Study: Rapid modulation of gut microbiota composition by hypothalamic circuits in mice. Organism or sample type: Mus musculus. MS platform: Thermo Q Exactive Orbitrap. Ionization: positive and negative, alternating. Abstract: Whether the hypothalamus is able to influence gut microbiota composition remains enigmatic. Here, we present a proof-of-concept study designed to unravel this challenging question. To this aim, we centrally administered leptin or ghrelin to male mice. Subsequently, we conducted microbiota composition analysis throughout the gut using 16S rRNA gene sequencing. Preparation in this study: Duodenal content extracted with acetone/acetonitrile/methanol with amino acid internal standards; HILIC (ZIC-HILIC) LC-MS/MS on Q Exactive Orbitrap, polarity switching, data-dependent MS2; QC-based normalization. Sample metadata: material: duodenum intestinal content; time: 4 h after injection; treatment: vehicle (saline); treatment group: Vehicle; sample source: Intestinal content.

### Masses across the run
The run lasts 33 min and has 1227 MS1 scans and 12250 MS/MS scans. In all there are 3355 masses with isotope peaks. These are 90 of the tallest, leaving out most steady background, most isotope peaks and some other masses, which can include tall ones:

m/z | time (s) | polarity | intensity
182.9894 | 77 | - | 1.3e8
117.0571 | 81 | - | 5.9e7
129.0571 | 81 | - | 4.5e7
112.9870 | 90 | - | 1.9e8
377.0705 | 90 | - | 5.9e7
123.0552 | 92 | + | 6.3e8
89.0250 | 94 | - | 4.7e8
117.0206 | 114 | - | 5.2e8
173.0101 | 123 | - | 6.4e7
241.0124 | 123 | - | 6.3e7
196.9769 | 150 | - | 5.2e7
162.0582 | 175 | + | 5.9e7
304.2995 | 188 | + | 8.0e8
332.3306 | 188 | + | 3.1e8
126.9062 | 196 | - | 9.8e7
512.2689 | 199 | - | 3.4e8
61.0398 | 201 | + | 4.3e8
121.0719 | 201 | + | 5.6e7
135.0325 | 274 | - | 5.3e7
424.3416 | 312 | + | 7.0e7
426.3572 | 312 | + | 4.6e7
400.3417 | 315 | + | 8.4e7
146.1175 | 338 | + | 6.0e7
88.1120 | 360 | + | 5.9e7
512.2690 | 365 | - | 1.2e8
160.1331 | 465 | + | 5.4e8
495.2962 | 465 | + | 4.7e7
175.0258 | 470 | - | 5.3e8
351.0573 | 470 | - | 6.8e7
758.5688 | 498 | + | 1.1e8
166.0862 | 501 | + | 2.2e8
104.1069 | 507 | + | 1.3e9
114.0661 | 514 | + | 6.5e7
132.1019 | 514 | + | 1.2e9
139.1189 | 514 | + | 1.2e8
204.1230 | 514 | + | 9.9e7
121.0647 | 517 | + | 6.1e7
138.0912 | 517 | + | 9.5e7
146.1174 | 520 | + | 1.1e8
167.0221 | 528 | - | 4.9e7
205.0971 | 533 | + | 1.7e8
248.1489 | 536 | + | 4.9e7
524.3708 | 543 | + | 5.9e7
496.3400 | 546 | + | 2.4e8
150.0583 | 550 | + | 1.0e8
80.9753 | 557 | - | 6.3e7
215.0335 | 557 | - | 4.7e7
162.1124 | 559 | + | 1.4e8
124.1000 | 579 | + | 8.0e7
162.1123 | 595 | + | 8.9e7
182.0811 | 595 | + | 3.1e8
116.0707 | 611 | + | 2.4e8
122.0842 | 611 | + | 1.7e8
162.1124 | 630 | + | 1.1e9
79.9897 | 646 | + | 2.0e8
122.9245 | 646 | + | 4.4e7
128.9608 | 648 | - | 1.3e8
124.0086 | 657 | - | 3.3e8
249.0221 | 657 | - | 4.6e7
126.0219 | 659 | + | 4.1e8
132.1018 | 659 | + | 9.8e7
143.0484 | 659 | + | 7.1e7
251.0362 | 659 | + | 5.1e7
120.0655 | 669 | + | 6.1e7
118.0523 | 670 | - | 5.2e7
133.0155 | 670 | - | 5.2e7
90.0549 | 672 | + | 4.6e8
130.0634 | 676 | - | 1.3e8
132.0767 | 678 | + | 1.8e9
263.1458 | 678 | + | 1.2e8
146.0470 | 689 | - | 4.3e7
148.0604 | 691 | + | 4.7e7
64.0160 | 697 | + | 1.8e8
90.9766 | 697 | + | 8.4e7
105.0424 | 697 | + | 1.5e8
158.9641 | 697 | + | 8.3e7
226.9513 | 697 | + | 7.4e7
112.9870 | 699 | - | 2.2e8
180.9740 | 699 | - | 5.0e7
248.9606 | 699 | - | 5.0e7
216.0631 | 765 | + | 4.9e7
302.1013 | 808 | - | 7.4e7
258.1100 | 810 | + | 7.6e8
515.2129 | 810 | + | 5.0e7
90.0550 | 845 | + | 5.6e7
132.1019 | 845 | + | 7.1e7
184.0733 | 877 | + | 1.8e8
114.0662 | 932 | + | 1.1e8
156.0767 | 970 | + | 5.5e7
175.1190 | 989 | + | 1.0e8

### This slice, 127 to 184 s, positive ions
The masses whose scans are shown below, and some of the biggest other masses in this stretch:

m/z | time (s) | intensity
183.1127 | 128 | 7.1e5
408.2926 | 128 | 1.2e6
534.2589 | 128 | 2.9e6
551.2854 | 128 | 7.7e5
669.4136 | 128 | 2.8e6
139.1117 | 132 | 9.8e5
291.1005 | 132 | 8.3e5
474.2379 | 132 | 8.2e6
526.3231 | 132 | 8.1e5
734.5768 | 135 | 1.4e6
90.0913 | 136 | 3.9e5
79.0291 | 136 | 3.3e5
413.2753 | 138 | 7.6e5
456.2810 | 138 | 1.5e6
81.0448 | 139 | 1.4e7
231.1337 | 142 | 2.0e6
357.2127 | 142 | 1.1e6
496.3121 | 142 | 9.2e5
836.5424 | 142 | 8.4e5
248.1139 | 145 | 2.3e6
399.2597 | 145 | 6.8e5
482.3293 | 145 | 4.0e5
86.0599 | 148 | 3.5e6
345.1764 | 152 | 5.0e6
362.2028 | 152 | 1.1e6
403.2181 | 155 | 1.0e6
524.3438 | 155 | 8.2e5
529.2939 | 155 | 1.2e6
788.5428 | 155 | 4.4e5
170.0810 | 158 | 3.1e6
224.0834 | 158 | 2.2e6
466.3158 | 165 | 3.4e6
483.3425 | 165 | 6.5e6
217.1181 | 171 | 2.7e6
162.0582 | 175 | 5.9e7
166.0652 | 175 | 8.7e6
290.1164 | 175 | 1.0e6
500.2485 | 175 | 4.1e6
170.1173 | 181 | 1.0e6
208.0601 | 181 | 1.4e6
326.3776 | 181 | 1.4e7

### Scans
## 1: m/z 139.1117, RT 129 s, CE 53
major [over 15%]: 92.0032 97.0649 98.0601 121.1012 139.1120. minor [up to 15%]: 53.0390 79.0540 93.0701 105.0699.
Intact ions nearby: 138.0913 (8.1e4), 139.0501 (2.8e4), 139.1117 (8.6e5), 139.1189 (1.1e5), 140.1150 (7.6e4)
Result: Composition C9H15O+; not identified further.
Assigned peaks: 139.1120 = C9H15O+ (precursor) | 121.1012 = C9H13+ (loss of H2O) | 105.0699 = C8H9+ | 97.0649 = C6H9O+ (loss of C3H6) | 93.0701 = C7H9+ (loss of C2H6O) | 79.0540 = C6H7+ (loss of C3H8O) | 53.0390 = C4H5+ (loss of C5H10O)

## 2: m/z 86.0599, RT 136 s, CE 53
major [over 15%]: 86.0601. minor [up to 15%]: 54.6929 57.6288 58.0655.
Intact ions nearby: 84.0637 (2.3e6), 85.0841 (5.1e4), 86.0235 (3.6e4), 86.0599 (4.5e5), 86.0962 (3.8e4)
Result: Composition C4H8NO+; not identified further. A better scan would help confirm this.
Assigned peaks: 86.0601 = C4H8NO+ (precursor) | 58.0655 = C3H8N+ (loss of CO)
Ranked candidates for C4H7NO [M+H]+: 0.31 Methacrylamide, C=C(C)C(N)=O | 0.13 1,3-dimethylaziridin-2-one, CC1C(=O)N1C | 0.08 3-ethylaziridin-2-one, CCC1NC1=O | 0.06 3-aminobut-3-en-2-one, C=C(N)C(C)=O | 0.42 other

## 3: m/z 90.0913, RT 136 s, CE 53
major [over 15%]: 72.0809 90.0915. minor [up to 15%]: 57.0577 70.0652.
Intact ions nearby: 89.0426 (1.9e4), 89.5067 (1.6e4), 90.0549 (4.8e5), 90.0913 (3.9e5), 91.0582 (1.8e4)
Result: [M+H]+ of C4H11NO, probably Dimethylethanolamine, CN(C)CCO. The spectrum may be mixed.
Assigned peaks: 90.0915 = C4H12NO+ (precursor) | 72.0809 = C4H10N+ (loss of H2O)
Ranked candidates for C4H11NO [M+H]+: 0.77 Dimethylethanolamine, CN(C)CCO | 0.23 other

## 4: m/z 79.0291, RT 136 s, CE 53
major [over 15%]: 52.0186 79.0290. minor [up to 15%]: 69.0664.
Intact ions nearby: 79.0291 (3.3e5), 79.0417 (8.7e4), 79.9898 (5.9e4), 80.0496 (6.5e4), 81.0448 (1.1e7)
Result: Ion formula probably C4H3N2+.
Assigned peaks: 79.0290 = C4H3N2+ (precursor) | 52.0186 = C3H2N+ (loss of HCN)

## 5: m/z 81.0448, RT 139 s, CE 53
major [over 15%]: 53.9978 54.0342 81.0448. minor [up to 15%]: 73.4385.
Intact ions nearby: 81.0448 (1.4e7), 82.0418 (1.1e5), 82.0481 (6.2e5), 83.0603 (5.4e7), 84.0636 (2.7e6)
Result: Likely formula C4H4N2 ([M+H]+, ion C4H5N2+).
Assigned peaks: 81.0448 = C4H5N2+ (precursor) | 54.0342 = C3H4N+ (loss of HCN)
Ranked candidates for C4H4N2 [M+H]+: 0.29 Pyrimidine, c1cncnc1 | 0.07 Pyridazine, c1ccnnc1 | 0.07 Pyrazine, c1cnccn1 | 0.57 other

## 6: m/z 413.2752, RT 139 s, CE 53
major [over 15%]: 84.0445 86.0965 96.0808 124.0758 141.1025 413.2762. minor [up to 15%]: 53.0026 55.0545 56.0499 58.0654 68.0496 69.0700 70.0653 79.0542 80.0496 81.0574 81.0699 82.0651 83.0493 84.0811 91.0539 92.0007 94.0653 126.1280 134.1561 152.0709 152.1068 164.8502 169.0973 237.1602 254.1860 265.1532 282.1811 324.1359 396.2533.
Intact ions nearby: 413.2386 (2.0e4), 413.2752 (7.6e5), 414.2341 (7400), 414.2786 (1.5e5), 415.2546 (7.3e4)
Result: Small ions: 169.0973 C8H13N2O2+, 152.0709 C8H10NO2+, 141.1025 C7H13N2O+, 126.1280 C8H16N+, 124.0758 C7H10NO+, 96.0808 C6H10N+, 86.0965 C5H12N+, 84.0445 C4H6NO+, 82.0651 C5H8N+, 81.0699 C6H9+, 79.0542 C6H7+, 70.0653 C4H8N+, 58.0654 C3H8N+, 56.0499 C3H6N+, 55.0545 C4H7+. Often a marker: 86.0965 (leucine or isoleucine immonium), 84.0445 (glutamate or glutamine fragment); isomers are possible. Candidate ion formulas, none certain: C20H37N4O5+ 0.47. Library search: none.

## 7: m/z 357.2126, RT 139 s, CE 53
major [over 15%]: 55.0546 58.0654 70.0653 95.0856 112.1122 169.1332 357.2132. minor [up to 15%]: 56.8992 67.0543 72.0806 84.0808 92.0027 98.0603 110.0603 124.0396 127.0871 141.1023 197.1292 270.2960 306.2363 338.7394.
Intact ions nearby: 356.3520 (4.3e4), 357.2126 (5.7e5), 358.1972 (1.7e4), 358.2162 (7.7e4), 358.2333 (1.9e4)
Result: Small ions: 169.1332 C9H17N2O+, 141.1023 C7H13N2O+, 127.0871 C6H11N2O+, 124.0396 C6H6NO2+, 112.1122 C7H14N+, 110.0603 C6H8NO+, 98.0603 C5H8NO+, 95.0856 C7H11+, 84.0808 C5H10N+, 72.0806 C4H10N+, 70.0653 C4H8N+, 67.0543 C5H7+, 58.0654 C3H8N+, 55.0546 C4H7+. Often a marker: 84.0808 (lysine or pipecolate immonium), 70.0653 (proline immonium); isomers are possible. Candidate ion formulas, none certain: C16H29N4O5+ 0.28. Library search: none.

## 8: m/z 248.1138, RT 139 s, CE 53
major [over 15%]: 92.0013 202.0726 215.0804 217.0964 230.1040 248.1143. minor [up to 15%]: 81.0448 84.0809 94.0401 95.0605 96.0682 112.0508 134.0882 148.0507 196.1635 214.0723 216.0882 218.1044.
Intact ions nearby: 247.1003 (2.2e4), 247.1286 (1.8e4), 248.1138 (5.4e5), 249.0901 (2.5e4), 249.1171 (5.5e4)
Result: Ion formula probably C11H14N5O2+.
Assigned peaks: 248.1143 = C11H14N5O2+ (precursor) | 230.1040 = C11H12N5O+ (loss of H2O) | 218.1044 = C10H12N5O+ (loss of CH2O) | 217.0964 = C10H11N5O+• | 216.0882 = C10H10N5O+ (loss of CH4O) | 215.0804 = C10H9N5O+• | 214.0723 = C10H8N5O+ | 202.0726 = C9H8N5O+ (loss of C2H6O) | 148.0507 = C7H6N3O+ (loss of C4H8N2O) | 112.0508 = C4H6N3O+ (loss of C7H8N2O) | 95.0605 = C5H7N2+ (loss of C6H7N3O2) | 94.0401 = C4H4N3+ (loss of C7H10N2O2) | 92.0013 = C4N2O+• | 84.0809 = C5H10N+ (loss of C6H4N4O2) | 81.0448 = C4H5N2+ (loss of C7H9N3O2)
Ranked candidates for C11H13N5O2 [M+H]+: 0.15 CC(CO)c1cn2c3nc[nH]c3c(=O)n(C)c2n1 (in silico) | 0.85 other

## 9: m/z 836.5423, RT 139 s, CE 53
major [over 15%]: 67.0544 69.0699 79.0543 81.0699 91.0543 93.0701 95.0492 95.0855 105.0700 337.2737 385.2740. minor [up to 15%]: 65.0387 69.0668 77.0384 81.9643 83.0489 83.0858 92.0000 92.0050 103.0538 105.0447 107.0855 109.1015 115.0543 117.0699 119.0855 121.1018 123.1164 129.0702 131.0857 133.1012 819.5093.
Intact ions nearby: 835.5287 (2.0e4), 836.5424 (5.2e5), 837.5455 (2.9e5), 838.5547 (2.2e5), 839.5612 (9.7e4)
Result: Ion formula probably C46H79NO10P+.
Assigned peaks: 385.2740 = C25H37O3+ | 337.2737 = C21H37O3+ | 131.0857 = C10H11+ | 129.0702 = C10H9+ | 119.0855 = C9H11+ | 117.0699 = C9H9+ | 109.1015 = C8H13+ | 107.0855 = C8H11+ | 105.0700 = C8H9+ | 103.0538 = C8H7+ | 95.0855 = C7H11+ | 95.0492 = C6H7O+ | 93.0701 = C7H9+ | 91.0543 = C7H7+ | 81.0699 = C6H9+ | 79.0543 = C6H7+ | 69.0699 = C5H9+ | 67.0544 = C5H7+ | 65.0387 = C5H5+

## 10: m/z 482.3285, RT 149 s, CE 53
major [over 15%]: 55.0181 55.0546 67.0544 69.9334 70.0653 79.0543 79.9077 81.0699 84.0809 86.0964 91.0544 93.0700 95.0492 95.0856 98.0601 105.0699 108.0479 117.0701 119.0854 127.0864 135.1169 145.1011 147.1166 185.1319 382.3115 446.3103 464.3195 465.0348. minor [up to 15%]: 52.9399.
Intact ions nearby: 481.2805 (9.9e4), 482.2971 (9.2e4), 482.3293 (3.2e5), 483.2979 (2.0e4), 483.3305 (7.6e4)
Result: Mass differences fit H2O to 464.3195. Candidate ion formulas, none certain: C27H48NO4S+ 0.87. Under C27H48NO4S+: fragments: 464.3195 C27H46NO3S+, 446.3103 C27H44NO2S+, 382.3115 C26H40NO+, 185.1319 C14H17+, 147.1166 C11H15+, 145.1011 C11H13+, 135.1169 C10H15+, 119.0854 C9H11+, 117.0701 C9H9+, 108.0479 C3H10NOS+, 105.0699 C8H9+, 98.0601 C5H8NO+, 95.0856 C7H11+, 95.0492 C6H7O+, 93.0700 C7H9+, 91.0544 C7H7+, 86.0964 C5H12N+, 84.0809 C5H10N+, 81.0699 C6H9+, 79.0543 C6H7+, 70.0653 C4H8N+, 67.0544 C5H7+, 55.0546 C4H7+, 55.0181 C3H3O+. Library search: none.

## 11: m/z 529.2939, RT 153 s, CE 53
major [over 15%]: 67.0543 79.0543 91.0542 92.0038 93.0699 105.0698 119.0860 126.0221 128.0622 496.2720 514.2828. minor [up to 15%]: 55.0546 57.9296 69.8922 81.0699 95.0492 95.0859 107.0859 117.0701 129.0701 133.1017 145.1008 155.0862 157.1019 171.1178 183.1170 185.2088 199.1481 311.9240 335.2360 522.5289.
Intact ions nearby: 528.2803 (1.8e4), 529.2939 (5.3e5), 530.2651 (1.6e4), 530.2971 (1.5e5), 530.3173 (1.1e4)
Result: Candidate ion formulas, none certain: C26H45N2O7S+ 0.65. Under C26H45N2O7S+: fragment formulas: 335.2360 C16H35N2O3S+, 199.1481 C15H19+, 183.1170 C14H15+, 171.1178 C13H15+, 157.1019 C12H13+, 155.0862 C12H11+, 145.1008 C11H13+, 133.1017 C10H13+, 129.0701 C10H9+, 126.0221 C2H8NO3S+, 119.0860 C9H11+, 117.0701 C9H9+, 107.0859 C8H11+, 105.0698 C8H9+, 95.0859 C7H11+, 95.0492 C6H7O+, 93.0699 C7H9+, 91.0542 C7H7+, 81.0699 C6H9+, 79.0543 C6H7+, 67.0543 C5H7+, 55.0546 C4H7+. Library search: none.

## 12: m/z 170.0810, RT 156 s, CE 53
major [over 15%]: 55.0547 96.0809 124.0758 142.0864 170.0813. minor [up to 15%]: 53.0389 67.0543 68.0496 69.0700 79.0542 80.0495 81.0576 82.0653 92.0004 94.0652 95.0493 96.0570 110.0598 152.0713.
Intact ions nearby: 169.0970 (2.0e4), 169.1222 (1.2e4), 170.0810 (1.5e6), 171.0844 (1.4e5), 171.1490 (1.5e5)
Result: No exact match. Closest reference: pantothenic acid, CC(C)(CO)C(O)C(=O)NCCC(=O)O ([M+H-2H2O]+ 184.0968), shifted by -14.0157 (-CH2). Ion formula C8H12NO3+. The scaffold is a hypothesis.
Assigned peaks: 170.0813 = C8H12NO3+ (precursor) | 152.0713 = C8H10NO2+ (loss of H2O) | 142.0864 = C7H12NO2+ (loss of CO) | 124.0758 = C7H10NO+ (loss of CH2O2) | 110.0598 = C6H8NO+ (loss of C2H4O2) | 96.0809 = C6H10N+ (loss of C2H2O3) | 95.0493 = C6H7O+ (loss of C2H5NO2) | 82.0653 = C5H8N+ (loss of C3H4O3) | 79.0542 = C6H7+ (loss of C2H5NO3) | 69.0700 = C5H9+ (loss of C3H3NO3) | 67.0543 = C5H7+ (loss of C3H5NO3) | 55.0547 = C4H7+ (loss of C4H5NO3) | 53.0389 = C4H5+ (loss of C4H7NO3)

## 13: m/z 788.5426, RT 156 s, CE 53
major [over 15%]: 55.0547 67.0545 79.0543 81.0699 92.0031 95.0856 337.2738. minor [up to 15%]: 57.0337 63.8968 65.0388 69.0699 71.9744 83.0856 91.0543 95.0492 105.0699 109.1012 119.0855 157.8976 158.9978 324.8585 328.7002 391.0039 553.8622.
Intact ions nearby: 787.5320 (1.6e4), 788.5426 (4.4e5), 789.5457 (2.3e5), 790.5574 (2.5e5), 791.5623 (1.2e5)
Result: Composition C42H79NO10P+; not identified further. Likely class: Glycerophospholipids.
Assigned peaks: 337.2738 = C21H37O3+ | 109.1012 = C8H13+ | 105.0699 = C8H9+ | 95.0856 = C7H11+ | 91.0543 = C7H7+ | 83.0856 = C6H11+ | 81.0699 = C6H9+ | 79.0543 = C6H7+ | 69.0699 = C5H9+ | 67.0545 = C5H7+ | 65.0388 = C5H5+ | 57.0337 = C3H5O+ | 55.0547 = C4H7+

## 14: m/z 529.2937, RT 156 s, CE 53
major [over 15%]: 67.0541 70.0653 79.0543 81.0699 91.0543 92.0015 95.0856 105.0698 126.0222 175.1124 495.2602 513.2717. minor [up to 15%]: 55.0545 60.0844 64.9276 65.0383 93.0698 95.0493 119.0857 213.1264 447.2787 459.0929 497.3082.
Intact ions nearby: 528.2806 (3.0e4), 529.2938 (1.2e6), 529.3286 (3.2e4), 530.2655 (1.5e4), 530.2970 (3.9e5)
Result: Small ions: 119.0857 C9H11+, 105.0698 C8H9+, 95.0856 C7H11+, 95.0493 C6H7O+, 93.0698 C7H9+, 91.0543 C7H7+, 81.0699 C6H9+, 79.0543 C6H7+, 70.0653 C4H8N+, 67.0541 C5H7+, 65.0383 C5H5+, 55.0545 C4H7+. Often a marker: 91.0543 (benzyl or tropylium), 70.0653 (proline immonium); isomers are possible. No confident formula. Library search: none.

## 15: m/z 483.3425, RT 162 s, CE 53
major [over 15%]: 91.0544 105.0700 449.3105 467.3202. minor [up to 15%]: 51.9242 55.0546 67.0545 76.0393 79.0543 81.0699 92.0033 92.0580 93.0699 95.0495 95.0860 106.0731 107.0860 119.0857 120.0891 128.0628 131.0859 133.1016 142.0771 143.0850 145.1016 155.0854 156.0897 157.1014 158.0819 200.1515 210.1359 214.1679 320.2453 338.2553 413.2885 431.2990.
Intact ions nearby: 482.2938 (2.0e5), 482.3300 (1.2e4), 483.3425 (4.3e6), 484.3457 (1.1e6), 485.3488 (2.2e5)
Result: Ion formula probably C26H47N2O6+.

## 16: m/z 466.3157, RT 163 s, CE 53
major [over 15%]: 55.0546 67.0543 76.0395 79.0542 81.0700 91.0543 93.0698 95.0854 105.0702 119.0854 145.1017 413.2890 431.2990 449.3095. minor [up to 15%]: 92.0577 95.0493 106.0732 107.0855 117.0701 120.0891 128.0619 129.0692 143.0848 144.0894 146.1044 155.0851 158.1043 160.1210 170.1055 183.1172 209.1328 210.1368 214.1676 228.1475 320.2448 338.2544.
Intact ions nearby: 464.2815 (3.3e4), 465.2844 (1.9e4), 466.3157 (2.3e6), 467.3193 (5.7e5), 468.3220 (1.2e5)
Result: Composition C26H44NO6+; not identified further.
Assigned peaks: 413.2890 = C23H41O6+ (loss of C3H3N) | 338.2544 = C16H36NO6+ (loss of C10H8) | 209.1328 = C16H17+ | 183.1172 = C14H15+ | 155.0851 = C12H11+ | 145.1017 = C11H13+ | 143.0848 = C11H11+ | 129.0692 = C10H9+ | 128.0619 = C10H8+• | 119.0854 = C9H11+ | 117.0701 = C9H9+ | 107.0855 = C8H11+ | 105.0702 = C8H9+ | 95.0854 = C7H11+ | 95.0493 = C6H7O+ | 93.0698 = C7H9+ | 91.0543 = C7H7+ | 81.0700 = C6H9+ | 79.0542 = C6H7+ | 76.0395 = C2H6NO2+ | 67.0543 = C5H7+ | 55.0546 = C4H7+

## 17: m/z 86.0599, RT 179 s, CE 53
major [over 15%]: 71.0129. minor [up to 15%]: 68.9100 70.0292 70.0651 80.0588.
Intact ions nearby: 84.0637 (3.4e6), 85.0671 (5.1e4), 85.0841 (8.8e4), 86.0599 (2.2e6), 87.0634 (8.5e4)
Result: Ion formula probably C4H8NO+. Some main peaks are unassigned, so the spectrum may be mixed.

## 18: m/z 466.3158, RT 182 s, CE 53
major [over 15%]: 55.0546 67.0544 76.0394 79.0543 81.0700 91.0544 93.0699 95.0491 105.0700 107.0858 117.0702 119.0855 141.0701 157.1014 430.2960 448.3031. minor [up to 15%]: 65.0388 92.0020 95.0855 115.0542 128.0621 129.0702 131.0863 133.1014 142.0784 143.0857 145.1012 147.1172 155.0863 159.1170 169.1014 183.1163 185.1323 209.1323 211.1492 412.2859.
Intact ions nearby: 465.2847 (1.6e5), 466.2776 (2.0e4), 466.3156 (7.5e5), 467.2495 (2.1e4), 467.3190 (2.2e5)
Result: Likely glycocholic acid, CC(CCC(=O)NCC(=O)O)C1CCC2C3C(O)CC4CC(O)CCC4(C)C3CC(O)C12C or a close isomer (C26H43NO6, [M+H]+).
Assigned peaks: 430.2960 = C26H40NO4+ (loss of 2 H2O) | 412.2859 = C26H38NO3+ (loss of 3 H2O) | 211.1492 = C16H19+ | 209.1323 = C16H17+ | 185.1323 = C14H17+ | 183.1163 = C14H15+ | 169.1014 = C13H13+ | 159.1170 = C12H15+ | 157.1014 = C12H13+ | 155.0863 = C12H11+ | 147.1172 = C11H15+ | 145.1012 = C11H13+ | 143.0857 = C11H11+ | 142.0784 = C11H10+• | 141.0701 = C11H9+ | 133.1014 = C10H13+ | 131.0863 = C10H11+ | 129.0702 = C10H9+ | 128.0621 = C10H8+• | 119.0855 = C9H11+ | 117.0702 = C9H9+ | 115.0542 = C9H7+ | 107.0858 = C8H11+ | 105.0700 = C8H9+ | 95.0855 = C7H11+ | 95.0491 = C6H7O+ | 93.0699 = C7H9+ | 91.0544 = C7H7+ | 81.0700 = C6H9+ | 79.0543 = C6H7+ | 76.0394 = C2H6NO2+ | 67.0544 = C5H7+ | 65.0388 = C5H5+ | 55.0546 = C4H7+

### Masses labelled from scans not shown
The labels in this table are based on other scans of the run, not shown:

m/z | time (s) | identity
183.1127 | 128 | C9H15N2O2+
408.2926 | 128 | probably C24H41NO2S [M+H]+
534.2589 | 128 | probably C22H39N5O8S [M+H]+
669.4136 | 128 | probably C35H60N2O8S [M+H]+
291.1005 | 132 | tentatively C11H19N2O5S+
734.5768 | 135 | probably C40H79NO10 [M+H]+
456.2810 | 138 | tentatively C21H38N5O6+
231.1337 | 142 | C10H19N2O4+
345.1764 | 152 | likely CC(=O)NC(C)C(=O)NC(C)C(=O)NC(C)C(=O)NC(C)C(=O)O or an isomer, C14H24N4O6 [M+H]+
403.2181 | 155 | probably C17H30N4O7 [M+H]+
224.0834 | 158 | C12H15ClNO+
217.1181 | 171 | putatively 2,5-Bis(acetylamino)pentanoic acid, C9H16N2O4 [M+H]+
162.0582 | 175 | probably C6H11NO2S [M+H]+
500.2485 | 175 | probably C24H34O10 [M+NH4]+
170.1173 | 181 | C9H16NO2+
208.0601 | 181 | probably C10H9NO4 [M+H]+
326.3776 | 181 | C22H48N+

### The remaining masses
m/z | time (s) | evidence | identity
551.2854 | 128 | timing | probably [M+NH4]+ of the molecule that gives 534.2589 (C22H39N5O8S)
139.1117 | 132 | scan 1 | C9H15O+
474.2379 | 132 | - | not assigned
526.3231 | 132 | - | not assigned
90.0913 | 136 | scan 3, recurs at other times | likely Dimethylethanolamine, C4H11NO [M+H]+ (the spectrum may be mixed) (perhaps background, or a peak's tail)
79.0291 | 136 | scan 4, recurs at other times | tentatively C4H3N2+ (perhaps background, or a peak's tail)
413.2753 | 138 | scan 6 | not assigned
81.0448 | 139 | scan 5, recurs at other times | probably C4H4N2 [M+H]+ (perhaps background, or a peak's tail)
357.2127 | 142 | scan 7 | not assigned
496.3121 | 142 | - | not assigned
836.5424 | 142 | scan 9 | tentatively C46H79NO10P+
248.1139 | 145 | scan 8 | tentatively C11H14N5O2+
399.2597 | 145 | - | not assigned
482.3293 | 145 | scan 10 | not assigned
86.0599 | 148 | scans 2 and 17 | probably C4H8NO+
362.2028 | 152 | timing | probably [M+NH4]+ of the molecule that gives 345.1764 (C14H24N4O6)
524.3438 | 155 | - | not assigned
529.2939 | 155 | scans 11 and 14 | not assigned
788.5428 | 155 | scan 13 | C42H79NO10P+
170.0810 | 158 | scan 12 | C8H12NO3+
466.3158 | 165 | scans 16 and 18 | likely glycocholic acid or an isomer, C26H43NO6 [M+H]+
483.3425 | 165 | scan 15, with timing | probably [M+NH4]+ of the molecule that gives 466.3158 (likely glycocholic acid or an isomer)
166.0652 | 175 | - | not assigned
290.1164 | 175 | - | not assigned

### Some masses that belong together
- At 128 s, 2 masses probably come from one molecule, C22H39N5O8S: 534.2589 [M+H]+ and 551.2854 [M+NH4]+.
- At 152 s, 2 masses probably come from one molecule, likely CC(=O)NC(C)C(=O)NC(C)C(=O)NC(C)C(=O)NC(C)C(=O)O or an isomer (C14H24N4O6): 345.1764 [M+H]+ and 362.2028 [M+NH4]+.
- At 165 s, 2 masses probably come from one molecule, likely glycocholic acid or an isomer (C26H43NO6): 466.3158 [M+H]+ and 483.3425 [M+NH4]+.